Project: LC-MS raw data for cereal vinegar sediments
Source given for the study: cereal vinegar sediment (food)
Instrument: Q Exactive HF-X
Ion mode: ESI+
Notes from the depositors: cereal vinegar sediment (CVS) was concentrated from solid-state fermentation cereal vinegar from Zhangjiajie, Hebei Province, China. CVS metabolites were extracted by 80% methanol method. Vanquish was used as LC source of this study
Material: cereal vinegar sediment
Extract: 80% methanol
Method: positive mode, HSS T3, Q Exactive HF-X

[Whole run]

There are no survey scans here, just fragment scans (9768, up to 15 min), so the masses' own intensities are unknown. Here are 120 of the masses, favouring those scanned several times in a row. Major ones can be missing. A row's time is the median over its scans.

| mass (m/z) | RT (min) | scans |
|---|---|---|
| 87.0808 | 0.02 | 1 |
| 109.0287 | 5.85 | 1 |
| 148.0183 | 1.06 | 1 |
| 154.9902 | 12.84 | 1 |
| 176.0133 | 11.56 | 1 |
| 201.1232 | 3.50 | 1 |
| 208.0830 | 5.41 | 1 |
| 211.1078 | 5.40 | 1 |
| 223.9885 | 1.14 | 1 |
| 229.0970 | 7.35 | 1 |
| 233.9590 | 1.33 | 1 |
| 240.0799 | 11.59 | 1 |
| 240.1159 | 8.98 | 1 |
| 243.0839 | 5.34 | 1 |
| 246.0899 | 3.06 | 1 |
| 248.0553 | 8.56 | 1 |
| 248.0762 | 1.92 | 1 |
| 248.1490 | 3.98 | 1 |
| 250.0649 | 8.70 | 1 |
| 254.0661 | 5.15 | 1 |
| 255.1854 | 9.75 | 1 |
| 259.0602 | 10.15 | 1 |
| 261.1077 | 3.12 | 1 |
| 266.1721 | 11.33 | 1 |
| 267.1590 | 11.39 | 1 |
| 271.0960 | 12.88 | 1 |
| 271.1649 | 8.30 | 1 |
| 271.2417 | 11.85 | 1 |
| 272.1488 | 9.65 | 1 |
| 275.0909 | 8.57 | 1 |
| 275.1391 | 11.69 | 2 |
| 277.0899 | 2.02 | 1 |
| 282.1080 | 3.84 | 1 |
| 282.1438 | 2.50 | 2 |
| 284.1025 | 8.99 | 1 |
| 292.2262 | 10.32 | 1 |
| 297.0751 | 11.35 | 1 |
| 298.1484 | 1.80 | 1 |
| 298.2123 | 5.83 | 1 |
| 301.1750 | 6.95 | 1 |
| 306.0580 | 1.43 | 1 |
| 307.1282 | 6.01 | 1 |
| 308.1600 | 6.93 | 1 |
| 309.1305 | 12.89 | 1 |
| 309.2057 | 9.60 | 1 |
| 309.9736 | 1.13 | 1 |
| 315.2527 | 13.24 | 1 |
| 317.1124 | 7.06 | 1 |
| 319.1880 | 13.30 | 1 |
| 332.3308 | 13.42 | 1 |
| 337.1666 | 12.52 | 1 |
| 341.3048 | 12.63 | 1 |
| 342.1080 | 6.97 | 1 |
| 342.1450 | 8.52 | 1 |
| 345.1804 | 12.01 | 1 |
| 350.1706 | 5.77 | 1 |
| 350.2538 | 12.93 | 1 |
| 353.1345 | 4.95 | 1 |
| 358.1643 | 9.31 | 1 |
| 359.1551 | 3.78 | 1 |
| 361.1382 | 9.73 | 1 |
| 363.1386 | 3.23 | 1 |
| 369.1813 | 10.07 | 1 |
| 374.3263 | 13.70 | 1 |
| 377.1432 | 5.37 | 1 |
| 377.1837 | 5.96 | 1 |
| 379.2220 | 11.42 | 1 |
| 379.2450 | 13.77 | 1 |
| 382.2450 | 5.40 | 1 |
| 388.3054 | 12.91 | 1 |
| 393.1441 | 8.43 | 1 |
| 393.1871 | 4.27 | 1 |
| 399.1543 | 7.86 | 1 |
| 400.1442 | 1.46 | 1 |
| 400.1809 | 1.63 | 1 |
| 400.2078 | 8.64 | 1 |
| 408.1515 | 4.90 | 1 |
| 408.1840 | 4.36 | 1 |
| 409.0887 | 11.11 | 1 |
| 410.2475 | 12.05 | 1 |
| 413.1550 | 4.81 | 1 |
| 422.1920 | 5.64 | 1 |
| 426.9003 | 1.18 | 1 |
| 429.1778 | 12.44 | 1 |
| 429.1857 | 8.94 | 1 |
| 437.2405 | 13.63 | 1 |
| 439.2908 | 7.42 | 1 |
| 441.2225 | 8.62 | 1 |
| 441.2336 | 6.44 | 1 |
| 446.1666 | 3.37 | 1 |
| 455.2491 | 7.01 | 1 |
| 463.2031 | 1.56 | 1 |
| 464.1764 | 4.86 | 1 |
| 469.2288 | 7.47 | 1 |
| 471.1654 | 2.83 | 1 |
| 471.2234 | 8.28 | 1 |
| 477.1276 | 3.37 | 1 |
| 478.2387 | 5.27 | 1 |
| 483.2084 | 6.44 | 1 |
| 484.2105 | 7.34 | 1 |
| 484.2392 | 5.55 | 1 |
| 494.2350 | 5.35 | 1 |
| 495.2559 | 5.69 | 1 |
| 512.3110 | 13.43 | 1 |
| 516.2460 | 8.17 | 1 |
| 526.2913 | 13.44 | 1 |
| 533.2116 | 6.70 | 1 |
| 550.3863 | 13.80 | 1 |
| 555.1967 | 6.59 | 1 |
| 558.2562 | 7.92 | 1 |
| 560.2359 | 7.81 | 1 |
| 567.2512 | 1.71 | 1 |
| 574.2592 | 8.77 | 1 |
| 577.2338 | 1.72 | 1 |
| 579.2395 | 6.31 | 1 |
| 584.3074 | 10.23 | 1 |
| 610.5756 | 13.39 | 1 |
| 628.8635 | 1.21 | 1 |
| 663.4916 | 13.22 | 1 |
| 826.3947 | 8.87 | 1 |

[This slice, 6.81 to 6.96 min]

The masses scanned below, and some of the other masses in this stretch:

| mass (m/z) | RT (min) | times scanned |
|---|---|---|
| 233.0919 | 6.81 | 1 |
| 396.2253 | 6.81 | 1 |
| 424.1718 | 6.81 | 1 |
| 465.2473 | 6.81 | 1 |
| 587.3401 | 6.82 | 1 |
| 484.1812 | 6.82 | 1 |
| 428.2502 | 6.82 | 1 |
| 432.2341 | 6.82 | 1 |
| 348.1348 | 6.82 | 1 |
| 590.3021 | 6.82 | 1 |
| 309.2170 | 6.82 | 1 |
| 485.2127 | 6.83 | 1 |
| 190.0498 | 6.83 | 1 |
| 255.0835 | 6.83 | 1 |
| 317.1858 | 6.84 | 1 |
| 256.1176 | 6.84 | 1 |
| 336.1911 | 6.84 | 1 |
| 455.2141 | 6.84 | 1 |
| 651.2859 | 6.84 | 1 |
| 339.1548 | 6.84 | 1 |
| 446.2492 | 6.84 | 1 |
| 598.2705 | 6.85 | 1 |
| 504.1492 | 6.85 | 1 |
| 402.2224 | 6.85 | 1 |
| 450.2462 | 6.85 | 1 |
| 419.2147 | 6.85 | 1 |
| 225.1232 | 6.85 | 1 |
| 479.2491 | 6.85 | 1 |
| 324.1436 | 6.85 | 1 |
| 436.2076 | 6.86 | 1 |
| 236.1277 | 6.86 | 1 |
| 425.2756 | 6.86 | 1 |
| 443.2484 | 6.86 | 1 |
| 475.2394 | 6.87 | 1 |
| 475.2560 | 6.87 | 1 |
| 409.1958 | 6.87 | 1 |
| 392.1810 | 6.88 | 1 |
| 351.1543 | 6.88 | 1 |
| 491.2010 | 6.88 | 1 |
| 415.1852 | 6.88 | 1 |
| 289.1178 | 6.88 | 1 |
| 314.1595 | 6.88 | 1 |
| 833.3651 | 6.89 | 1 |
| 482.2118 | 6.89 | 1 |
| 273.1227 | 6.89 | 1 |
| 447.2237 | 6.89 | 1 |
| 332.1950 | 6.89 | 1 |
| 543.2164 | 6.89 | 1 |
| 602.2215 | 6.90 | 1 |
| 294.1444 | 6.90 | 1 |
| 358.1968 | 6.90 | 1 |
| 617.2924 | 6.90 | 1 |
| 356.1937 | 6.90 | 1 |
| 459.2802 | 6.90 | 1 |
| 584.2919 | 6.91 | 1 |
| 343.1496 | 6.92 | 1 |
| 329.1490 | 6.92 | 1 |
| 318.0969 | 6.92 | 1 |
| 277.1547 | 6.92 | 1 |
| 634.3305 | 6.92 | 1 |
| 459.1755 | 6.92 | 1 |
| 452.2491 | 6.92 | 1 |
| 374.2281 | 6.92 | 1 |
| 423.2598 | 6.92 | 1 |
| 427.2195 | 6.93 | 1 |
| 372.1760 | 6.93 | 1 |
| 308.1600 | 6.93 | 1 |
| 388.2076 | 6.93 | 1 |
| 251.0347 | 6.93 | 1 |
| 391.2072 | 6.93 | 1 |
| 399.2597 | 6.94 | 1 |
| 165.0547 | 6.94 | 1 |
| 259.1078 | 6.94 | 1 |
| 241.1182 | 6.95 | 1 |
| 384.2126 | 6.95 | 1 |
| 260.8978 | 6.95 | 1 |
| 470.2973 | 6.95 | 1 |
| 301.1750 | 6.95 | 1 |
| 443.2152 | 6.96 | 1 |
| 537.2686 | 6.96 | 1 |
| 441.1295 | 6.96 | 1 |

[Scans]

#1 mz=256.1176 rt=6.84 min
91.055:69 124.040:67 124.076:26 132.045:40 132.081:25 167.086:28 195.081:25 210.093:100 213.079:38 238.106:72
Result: Mass differences fit C5H8O4 to 124.076. Ion C12H18NO5+, likely [M+H]+ of C12H17NO5; structure open.

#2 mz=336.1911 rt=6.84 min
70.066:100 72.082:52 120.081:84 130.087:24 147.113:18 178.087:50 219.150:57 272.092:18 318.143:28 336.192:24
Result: Ion C17H26N3O4+, likely [M+H]+ of C17H25N3O4; structure open. Estimated probability 0.82.

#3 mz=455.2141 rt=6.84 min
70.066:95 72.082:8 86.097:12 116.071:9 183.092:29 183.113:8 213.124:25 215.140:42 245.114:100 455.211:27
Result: By mass alone: 116.071 C5H10NO2+, 86.097 C5H12N+, 72.082 C4H10N+, 70.066 C4H8N+. Possible markers: 70.066 (proline immonium).

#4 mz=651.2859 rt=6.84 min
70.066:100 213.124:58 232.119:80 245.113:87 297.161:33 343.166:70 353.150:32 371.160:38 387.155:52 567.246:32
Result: By mass alone: 70.066 C4H8N+. Possible markers: 70.066 (proline immonium).

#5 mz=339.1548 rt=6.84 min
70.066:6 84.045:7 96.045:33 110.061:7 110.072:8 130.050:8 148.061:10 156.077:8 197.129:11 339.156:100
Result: Ion C16H23N2O6+, likely [M+H]+ of C16H22N2O6; structure open. Estimated probability 0.70. Likely class: Carboxylic acids and derivatives. A better scan would help confirm this.

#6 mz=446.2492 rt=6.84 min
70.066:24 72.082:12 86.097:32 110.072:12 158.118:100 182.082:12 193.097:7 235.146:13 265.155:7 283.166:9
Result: By mass alone: 158.118 C8H16NO2+, 110.072 C5H8N3+, 86.097 C5H12N+, 72.082 C4H10N+, 70.066 C4H8N+. Possible markers: 86.097 (leucine or isoleucine immonium), 70.066 (proline immonium). Ranked ion formulas (unconfirmed): C20H36N3O8+ 0.53. Top candidate: [M+H]+ of C20H35N3O8.

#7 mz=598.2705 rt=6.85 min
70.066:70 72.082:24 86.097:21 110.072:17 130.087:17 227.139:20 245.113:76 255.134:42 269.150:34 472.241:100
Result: By mass alone: 130.087 C6H12NO2+, 110.072 C5H8N3+, 86.097 C5H12N+, 72.082 C4H10N+, 70.066 C4H8N+. Possible markers: 110.072 (histidine immonium), 86.097 (leucine or isoleucine immonium), 70.066 (proline immonium).

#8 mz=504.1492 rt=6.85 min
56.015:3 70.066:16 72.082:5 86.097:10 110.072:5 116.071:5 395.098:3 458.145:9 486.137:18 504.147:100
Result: Mass differences fit CH2O2 to 458.145. By mass alone: 116.071 C5H10NO2+, 110.072 C5H8N3+, 86.097 C5H12N+, 72.082 C4H10N+, 70.066 C4H8N+. Possible markers: 110.072 (histidine immonium), 86.097 (leucine or isoleucine immonium), 70.066 (proline immonium).

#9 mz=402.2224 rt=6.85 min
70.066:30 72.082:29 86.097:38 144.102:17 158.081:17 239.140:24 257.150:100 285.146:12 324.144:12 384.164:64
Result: By mass alone: 158.081 C7H12NO3+, 144.102 C7H14NO2+, 86.097 C5H12N+, 72.082 C4H10N+, 70.066 C4H8N+. Possible markers: 86.097 (leucine or isoleucine immonium), 70.066 (proline immonium).

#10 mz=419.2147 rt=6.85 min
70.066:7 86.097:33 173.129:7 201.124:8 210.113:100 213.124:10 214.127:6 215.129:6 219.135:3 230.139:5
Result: Possibly a dimer of the ion at 210.113. By mass alone: 173.129 C8H17N2O2+, 86.097 C5H12N+, 70.066 C4H8N+. Possible markers: 86.097 (leucine or isoleucine immonium).

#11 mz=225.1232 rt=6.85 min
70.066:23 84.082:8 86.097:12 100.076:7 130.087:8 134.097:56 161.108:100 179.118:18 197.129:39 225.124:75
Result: The ion is C11H17N2O3+. Estimated probability 0.92. Likely class: Carboxylic acids and derivatives.

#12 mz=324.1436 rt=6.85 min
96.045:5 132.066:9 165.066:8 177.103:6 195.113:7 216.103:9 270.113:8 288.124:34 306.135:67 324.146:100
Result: Ion C16H22NO6+, likely [M+H]+ of C16H21NO6; structure open. Estimated probability 0.82.

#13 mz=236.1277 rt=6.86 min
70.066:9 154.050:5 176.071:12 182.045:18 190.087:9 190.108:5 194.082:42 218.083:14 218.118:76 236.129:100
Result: Ion C13H18NO3+, likely [M+H]+ of C13H17NO3; structure open. Estimated probability 0.85.

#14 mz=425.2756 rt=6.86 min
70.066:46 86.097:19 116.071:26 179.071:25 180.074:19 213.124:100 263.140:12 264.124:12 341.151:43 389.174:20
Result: Ion C21H37N4O5+, likely [M+H]+ of C21H36N4O5; structure open. Estimated probability 0.99. Likely class: Polypeptides.

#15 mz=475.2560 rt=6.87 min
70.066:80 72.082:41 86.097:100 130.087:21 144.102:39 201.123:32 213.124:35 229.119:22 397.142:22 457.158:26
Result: By mass alone: 144.102 C7H14NO2+, 130.087 C6H12NO2+, 86.097 C5H12N+, 72.082 C4H10N+, 70.066 C4H8N+. Possible markers: 86.097 (leucine or isoleucine immonium), 70.066 (proline immonium).

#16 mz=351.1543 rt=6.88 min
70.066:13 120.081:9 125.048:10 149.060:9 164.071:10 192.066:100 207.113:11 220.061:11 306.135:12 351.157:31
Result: Best ion formula, uncertain: C17H23N2O6+. Estimated probability 0.84.

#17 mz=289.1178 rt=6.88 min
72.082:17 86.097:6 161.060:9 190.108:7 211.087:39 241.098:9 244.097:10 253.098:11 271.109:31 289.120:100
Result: Ion C15H17N2O4+, likely [M+H]+ of C15H16N2O4; structure open. Estimated probability 0.85.
Possible structures for C15H16N2O4 [M+H]+ (probability):
  Apaziquone, Cn1c(C=CCO)c(CO)c2c1C(=O)C=C(N1CC1)C2=O (0.49)
  OCC(O)C(O)C(O)c1nccc2c1[nH]c1ccccc12 (in silico) (0.08)
  not listed (0.43)

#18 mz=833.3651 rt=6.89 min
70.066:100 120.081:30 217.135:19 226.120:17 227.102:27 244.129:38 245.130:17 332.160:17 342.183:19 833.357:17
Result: By mass alone: 120.081 C8H10N+, 70.066 C4H8N+. Possible markers: 120.081 (phenylalanine immonium), 70.066 (proline immonium).

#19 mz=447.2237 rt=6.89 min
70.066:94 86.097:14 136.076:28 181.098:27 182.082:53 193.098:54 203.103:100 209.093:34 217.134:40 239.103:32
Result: Ion C22H31N4O6+, likely [M+H]+ of C22H30N4O6; structure open. Estimated probability 0.97. Likely class: Polypeptides.

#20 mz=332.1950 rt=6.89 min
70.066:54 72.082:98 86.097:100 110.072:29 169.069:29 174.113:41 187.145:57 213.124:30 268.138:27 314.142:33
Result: By mass alone: 174.113 C8H16NO3+, 110.072 C5H8N3+, 86.097 C5H12N+, 72.082 C4H10N+. Possible markers: 110.072 (histidine immonium), 86.097 (leucine or isoleucine immonium).

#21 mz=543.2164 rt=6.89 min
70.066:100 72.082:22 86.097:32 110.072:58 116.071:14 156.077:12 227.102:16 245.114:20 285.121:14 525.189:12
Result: By mass alone: 116.071 C5H10NO2+, 110.072 C5H8N3+, 86.097 C5H12N+, 70.066 C4H8N+. Possible markers: 110.072 (histidine immonium), 86.097 (leucine or isoleucine immonium), 70.066 (proline immonium).

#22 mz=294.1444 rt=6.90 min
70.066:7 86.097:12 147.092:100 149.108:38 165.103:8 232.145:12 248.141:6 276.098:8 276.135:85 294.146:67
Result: The ion is C14H20N3O4+. Estimated probability 0.98.

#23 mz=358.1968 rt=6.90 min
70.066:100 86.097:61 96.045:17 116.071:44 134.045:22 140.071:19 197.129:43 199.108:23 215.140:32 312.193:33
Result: Ion C16H28N3O6+, likely [M+H]+ of C16H27N3O6; structure open. Estimated probability 0.98.

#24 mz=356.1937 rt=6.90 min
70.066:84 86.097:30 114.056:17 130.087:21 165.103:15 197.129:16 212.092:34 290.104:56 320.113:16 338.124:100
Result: By mass alone: 165.103 C9H13N2O+, 130.087 C6H12NO2+, 114.056 C5H8NO2+, 86.097 C5H12N+. Possible markers: 86.097 (leucine or isoleucine immonium).

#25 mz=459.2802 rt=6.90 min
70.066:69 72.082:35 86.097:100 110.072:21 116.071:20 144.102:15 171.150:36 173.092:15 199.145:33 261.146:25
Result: By mass alone: 171.150 C9H19N2O+, 116.071 C5H10NO2+, 110.072 C5H8N3+, 86.097 C5H12N+, 72.082 C4H10N+. Possible markers: 110.072 (histidine immonium), 86.097 (leucine or isoleucine immonium).

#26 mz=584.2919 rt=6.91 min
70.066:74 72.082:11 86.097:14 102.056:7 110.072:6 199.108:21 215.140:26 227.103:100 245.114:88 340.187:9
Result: Ion C26H42N5O10+, likely [M+H]+ of C26H41N5O10; structure open. Estimated probability 0.96. Likely class: Polypeptides.

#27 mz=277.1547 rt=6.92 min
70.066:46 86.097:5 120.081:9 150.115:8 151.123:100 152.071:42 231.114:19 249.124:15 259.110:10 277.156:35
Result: Ion C15H21N2O3+, likely [M+H]+ of C15H20N2O3; structure open. Estimated probability 0.86.

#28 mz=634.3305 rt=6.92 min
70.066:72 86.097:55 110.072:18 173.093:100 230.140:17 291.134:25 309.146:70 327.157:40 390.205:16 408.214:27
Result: By mass alone: 173.093 C7H13N2O3+, 110.072 C5H8N3+, 86.097 C5H12N+. Possible markers: 110.072 (histidine immonium), 86.097 (leucine or isoleucine immonium).

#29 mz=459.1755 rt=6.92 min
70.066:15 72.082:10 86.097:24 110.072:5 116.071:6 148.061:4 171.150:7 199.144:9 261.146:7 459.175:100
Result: By mass alone: 171.150 C9H19N2O+, 148.061 C5H10NO4+, 116.071 C5H10NO2+, 110.072 C5H8N3+, 86.097 C5H12N+. Possible markers: 110.072 (histidine immonium), 86.097 (leucine or isoleucine immonium).

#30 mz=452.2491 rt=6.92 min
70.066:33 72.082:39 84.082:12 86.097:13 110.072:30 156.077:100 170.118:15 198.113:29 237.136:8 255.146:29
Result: By mass alone: 170.118 C9H16NO2+, 156.077 C6H10N3O2+, 110.072 C5H8N3+, 72.082 C4H10N+, 70.066 C4H8N+. Possible markers: 110.072 (histidine immonium), 70.066 (proline immonium).

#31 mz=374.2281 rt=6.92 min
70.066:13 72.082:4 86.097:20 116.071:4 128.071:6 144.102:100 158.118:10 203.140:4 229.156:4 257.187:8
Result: Best ion formula, uncertain: C17H32N3O6+. Estimated probability 0.82.

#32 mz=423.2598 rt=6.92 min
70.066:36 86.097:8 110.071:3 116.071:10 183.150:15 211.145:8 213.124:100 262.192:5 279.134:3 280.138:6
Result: Ion C21H35N4O5+, likely [M+H]+ of C21H34N4O5; structure open. Estimated probability 0.99. Likely class: Polypeptides.

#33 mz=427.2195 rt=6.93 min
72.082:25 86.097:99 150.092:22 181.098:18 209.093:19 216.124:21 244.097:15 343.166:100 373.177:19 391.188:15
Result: By mass alone: 150.092 C9H12NO+, 86.097 C5H12N+, 72.082 C4H10N+. Possible markers: 86.097 (leucine or isoleucine immonium).

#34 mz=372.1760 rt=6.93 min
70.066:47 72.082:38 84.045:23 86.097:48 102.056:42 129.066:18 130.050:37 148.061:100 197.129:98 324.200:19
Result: Ion C16H26N3O7+, likely [M+H]+ of C16H25N3O7; structure open. Estimated probability 0.97.

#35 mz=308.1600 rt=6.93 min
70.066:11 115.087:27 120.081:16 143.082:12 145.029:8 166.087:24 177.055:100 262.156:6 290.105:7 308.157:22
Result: Ion C15H22N3O4+, likely [M+H]+ of C15H21N3O4; structure open. Estimated probability 0.96.

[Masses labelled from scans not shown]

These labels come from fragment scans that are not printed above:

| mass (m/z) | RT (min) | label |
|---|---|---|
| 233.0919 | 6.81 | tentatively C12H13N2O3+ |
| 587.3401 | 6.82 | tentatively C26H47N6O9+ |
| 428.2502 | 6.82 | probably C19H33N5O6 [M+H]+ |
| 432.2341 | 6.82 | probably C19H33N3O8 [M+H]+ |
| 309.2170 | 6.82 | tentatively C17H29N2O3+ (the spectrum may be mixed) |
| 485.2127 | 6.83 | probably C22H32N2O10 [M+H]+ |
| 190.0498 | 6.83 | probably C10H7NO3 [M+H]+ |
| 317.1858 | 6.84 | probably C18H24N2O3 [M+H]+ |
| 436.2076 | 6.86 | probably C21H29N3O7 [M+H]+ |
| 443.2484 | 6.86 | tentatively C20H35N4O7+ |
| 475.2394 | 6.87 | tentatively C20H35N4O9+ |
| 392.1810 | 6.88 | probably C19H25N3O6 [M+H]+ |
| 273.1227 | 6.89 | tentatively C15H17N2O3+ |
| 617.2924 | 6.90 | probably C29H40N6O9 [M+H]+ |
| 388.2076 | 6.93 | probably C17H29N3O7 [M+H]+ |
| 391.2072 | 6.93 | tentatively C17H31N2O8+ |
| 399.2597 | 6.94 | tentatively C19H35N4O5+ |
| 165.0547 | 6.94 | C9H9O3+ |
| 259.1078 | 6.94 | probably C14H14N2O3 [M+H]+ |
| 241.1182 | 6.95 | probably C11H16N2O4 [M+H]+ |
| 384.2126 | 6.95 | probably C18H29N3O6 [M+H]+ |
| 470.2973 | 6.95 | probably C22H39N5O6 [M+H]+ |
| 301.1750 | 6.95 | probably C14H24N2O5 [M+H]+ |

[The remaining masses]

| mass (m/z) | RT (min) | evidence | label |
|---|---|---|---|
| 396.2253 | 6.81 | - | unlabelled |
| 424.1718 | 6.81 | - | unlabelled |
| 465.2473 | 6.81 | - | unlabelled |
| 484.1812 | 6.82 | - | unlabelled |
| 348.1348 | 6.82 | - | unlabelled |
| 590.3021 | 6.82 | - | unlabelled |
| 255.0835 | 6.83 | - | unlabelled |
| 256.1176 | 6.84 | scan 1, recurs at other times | probably C12H17NO5 [M+H]+ (perhaps background, or a peak's tail) |
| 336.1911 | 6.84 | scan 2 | probably C17H25N3O4 [M+H]+ |
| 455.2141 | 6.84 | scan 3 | unlabelled |
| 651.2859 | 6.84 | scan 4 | unlabelled |
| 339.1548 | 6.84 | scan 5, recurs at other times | probably C16H22N2O6 [M+H]+ (perhaps background, or a peak's tail) |
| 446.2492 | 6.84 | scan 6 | unlabelled |
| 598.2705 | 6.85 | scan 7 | unlabelled |
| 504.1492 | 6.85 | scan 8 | unlabelled |
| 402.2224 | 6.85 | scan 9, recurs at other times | unlabelled (perhaps background, or a peak's tail) |
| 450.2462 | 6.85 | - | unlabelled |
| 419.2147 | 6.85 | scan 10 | unlabelled |
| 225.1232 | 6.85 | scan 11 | C11H17N2O3+ |
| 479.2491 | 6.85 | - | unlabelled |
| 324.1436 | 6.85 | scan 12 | probably C16H21NO6 [M+H]+ |
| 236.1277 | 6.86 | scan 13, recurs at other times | probably C13H17NO3 [M+H]+ (perhaps background, or a peak's tail) |
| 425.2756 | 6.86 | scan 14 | probably C21H36N4O5 [M+H]+ |
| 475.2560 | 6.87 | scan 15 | unlabelled |
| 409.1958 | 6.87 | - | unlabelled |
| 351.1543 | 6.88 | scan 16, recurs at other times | tentatively C17H23N2O6+ (perhaps background, or a peak's tail) |
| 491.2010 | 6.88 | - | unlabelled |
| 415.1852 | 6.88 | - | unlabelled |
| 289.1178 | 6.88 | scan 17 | probably C15H16N2O4 [M+H]+ |
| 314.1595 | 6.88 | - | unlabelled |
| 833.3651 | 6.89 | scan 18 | unlabelled |
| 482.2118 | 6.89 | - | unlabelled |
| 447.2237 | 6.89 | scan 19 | probably C22H30N4O6 [M+H]+ |
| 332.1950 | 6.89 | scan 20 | unlabelled |
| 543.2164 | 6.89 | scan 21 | unlabelled |
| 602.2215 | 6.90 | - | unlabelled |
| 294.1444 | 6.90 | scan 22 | C14H20N3O4+ |
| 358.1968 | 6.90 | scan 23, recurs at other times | probably C16H27N3O6 [M+H]+ (perhaps background, or a peak's tail) |
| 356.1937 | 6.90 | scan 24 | unlabelled |
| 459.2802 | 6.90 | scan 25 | unlabelled |
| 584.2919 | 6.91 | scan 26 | probably C26H41N5O10 [M+H]+ |
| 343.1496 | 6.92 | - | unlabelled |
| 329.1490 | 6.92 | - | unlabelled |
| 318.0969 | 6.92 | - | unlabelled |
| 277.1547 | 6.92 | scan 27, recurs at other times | probably C15H20N2O3 [M+H]+ (perhaps background, or a peak's tail) |
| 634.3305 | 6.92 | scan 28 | unlabelled |
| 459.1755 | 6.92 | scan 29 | unlabelled |
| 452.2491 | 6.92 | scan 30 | unlabelled |
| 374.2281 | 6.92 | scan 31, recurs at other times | tentatively C17H32N3O6+ (perhaps background, or a peak's tail) |
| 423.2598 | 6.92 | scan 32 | probably C21H34N4O5 [M+H]+ |
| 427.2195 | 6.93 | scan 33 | unlabelled |
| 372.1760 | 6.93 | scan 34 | probably C16H25N3O7 [M+H]+ |
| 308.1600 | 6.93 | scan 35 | probably C15H21N3O4 [M+H]+ |
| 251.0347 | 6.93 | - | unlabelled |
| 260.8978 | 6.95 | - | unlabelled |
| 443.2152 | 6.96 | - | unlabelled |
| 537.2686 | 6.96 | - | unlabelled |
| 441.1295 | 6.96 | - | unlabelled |